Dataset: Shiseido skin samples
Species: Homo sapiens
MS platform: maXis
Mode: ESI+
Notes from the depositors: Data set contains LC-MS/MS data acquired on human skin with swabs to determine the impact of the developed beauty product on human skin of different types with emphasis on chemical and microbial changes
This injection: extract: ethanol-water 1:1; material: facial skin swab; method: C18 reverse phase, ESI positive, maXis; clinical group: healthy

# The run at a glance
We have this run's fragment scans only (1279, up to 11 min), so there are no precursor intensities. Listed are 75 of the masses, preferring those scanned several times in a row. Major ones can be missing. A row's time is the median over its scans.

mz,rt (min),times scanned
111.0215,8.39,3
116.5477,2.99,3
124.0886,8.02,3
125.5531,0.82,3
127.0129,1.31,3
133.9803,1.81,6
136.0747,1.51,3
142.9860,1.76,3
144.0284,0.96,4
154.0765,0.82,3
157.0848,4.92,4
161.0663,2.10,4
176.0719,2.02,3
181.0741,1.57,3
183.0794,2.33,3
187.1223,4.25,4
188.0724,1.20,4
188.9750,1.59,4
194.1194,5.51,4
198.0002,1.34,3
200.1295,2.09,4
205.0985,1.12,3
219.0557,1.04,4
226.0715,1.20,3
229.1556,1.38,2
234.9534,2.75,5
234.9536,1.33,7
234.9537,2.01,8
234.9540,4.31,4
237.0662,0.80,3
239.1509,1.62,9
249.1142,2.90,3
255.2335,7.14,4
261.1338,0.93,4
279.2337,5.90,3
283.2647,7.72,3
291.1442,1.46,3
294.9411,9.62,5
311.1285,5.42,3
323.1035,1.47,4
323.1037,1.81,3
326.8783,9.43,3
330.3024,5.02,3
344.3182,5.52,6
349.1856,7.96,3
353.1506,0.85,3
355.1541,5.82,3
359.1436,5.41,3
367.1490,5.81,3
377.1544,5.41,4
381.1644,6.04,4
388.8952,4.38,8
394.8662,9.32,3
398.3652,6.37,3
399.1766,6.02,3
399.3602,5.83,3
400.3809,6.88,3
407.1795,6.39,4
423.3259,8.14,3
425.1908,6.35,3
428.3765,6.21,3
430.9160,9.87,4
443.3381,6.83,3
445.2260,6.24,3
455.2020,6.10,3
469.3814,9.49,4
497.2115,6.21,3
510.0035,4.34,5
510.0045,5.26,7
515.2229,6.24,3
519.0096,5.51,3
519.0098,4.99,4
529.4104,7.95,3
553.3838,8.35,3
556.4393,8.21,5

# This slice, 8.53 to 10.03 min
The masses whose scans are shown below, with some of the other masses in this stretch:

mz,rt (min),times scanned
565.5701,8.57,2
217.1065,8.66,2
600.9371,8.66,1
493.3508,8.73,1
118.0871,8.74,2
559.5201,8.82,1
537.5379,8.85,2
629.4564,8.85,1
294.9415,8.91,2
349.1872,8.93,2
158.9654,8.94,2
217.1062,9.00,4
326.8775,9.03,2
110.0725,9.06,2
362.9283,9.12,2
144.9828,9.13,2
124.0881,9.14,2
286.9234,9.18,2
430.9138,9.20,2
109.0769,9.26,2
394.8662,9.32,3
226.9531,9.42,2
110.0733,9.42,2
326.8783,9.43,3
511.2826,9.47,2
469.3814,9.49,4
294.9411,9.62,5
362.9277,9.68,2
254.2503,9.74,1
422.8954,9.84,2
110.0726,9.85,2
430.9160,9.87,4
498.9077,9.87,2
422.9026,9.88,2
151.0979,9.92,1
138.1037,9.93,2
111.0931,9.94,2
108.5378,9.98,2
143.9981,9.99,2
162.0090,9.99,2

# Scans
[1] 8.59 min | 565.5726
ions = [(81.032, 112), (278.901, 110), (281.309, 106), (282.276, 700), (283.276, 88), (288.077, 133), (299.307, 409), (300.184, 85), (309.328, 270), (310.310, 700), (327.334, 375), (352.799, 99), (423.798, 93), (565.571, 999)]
[M+H]+ of C36H72N2O2; a weak lead is N-[2-(hexadecanoylamino)ethyl]octadecanamide, CCCCCCCCCCCCCCCCCC(=O)NCCNC(=O)CCCCCCCCCCCCCCC or something close to it. This scan alone may not settle the call.
Annotated peaks:
- 81.032: C5H5O+
- 282.276: C18H36NO+
- 283.276: C17H35N2O+
- 299.307: C18H39N2O+
- 309.328: C20H41N2+
- 310.310: C20H40NO+
- 327.334: C20H43N2O+
- 565.571: C36H73N2O2+ precursor

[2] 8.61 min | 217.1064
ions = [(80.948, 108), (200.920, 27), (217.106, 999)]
Likely inorganic or metal-containing ion. This scan alone may not settle the call.

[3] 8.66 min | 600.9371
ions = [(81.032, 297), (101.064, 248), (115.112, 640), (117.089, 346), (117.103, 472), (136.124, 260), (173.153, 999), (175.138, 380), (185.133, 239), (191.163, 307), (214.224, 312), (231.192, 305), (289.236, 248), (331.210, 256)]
Low-mass fragments fit 117.103 C5H13N2O+.

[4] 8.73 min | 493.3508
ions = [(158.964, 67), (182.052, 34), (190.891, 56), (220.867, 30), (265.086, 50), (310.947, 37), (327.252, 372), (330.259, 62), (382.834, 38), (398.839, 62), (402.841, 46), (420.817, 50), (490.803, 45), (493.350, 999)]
Ion formula probably C27H50NaO6+.

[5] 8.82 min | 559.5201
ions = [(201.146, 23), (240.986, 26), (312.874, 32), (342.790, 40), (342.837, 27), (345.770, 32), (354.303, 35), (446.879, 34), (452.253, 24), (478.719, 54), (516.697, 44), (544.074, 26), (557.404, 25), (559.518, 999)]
Ion formula probably C34H68N2NaO2+. This ion alone may not settle the call.

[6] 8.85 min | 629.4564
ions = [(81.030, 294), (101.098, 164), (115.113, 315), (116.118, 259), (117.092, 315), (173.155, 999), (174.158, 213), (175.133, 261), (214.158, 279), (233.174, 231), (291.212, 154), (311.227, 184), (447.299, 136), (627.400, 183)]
Low-mass fragments fit 116.118 C5H14N3+, 101.098 C6H13O+.

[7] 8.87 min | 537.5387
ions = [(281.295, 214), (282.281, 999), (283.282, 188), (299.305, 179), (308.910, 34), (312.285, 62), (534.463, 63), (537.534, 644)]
[M+H]+ of C34H68N2O2; a weak lead is N-[2-(hexadecanoylamino)ethyl]hexadecanamide, CCCCCCCCCCCCCCCC(=O)NCCNC(=O)CCCCCCCCCCCCCCC or something close to it. Likely class: Fatty Acyls. This scan alone may not settle the call.
Annotated peaks:
- 281.295: C18H37N2+
- 282.281: C18H36NO+
- 299.305: C18H39N2O+
- 537.534: C34H69N2O2+ precursor

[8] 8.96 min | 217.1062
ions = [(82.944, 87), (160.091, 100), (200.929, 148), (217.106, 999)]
Likely inorganic or metal-containing ion. This scan alone may not settle the call.

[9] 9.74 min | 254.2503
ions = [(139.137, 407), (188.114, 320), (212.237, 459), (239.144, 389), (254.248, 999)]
Ion formula probably C16H32NO+. This scan alone may not settle the call.
Annotated peaks:
- 212.237: C14H30N+
- 254.248: C16H32NO+ precursor

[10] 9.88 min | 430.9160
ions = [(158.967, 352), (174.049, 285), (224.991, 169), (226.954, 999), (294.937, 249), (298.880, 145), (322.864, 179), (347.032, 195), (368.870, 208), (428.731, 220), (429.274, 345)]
Likely salt cluster ion. This scan alone may not settle the call.

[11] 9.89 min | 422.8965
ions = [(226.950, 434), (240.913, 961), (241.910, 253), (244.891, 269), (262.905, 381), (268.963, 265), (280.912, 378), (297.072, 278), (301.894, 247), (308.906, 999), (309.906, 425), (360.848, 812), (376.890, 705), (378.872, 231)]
Tentative formulas, best first: C11H8BrN2O7S2+, score 0.22. Mass differences fit CH2O2 to 376.890.

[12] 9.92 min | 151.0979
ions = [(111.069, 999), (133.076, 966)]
Ion formula probably C7H11N4+. This ion alone may not settle the call.

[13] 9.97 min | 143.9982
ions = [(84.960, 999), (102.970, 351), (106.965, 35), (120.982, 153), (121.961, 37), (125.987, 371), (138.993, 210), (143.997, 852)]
Likely inorganic or metal-containing ion.

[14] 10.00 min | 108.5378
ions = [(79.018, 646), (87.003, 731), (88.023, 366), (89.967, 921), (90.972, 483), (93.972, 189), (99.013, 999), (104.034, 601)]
Likely inorganic or metal-containing ion. This scan alone may not settle the call.

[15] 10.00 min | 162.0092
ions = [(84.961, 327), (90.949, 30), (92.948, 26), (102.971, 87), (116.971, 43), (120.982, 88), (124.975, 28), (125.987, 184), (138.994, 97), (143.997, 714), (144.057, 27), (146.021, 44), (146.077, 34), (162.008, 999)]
Likely inorganic or metal-containing ion.

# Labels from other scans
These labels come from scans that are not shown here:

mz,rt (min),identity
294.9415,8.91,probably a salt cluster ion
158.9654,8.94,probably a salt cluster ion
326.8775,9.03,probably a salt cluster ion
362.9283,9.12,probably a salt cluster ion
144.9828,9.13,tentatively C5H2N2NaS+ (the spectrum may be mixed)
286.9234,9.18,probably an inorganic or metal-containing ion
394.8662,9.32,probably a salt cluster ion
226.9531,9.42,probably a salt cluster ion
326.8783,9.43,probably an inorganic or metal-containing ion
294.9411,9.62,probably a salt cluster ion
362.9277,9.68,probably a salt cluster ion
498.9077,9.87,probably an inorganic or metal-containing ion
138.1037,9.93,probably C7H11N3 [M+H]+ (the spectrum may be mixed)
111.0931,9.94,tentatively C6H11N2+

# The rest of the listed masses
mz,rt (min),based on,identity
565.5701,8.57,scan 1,"tentatively N-[2-(hexadecanoylamino)ethyl]octadecanamide or an isomer, C36H72N2O2 [M+H]+, usually a lab contaminant"
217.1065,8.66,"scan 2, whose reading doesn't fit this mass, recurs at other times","unlabelled (perhaps background, or a peak's tail)"
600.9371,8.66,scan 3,unlabelled
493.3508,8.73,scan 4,tentatively C27H50NaO6+
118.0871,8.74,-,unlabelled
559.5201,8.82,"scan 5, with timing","probably [M+Na]+ of the molecule that gives 537.5379 (tentatively N-[2-(hexadecanoylamino)ethyl]hexadecanamide or an isomer), usually a lab contaminant"
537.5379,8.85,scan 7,"tentatively N-[2-(hexadecanoylamino)ethyl]hexadecanamide or an isomer, C34H68N2O2 [M+H]+, usually a lab contaminant"
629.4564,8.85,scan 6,unlabelled
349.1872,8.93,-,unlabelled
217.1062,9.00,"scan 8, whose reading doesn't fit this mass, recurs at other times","unlabelled (perhaps background, or a peak's tail)"
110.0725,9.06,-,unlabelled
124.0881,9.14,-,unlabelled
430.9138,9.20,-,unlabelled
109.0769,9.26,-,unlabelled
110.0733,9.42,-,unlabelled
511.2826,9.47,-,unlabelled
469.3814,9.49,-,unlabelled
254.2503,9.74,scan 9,tentatively C16H32NO+
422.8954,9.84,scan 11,unlabelled
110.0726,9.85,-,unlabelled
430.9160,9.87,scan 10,probably a salt cluster ion
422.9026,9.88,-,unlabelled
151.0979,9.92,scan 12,tentatively C7H11N4+
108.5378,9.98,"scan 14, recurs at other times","probably an inorganic or metal-containing ion (perhaps background, or a peak's tail)"
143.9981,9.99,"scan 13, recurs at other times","probably an inorganic or metal-containing ion (perhaps background, or a peak's tail)"
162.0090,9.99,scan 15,probably an inorganic or metal-containing ion

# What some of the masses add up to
- At 8.85 min, 2 masses probably come from one molecule, tentatively N-[2-(hexadecanoylamino)ethyl]hexadecanamide or an isomer (C34H68N2O2), usually a lab contaminant: 537.5379 [M+H]+ and 559.5201 [M+Na]+.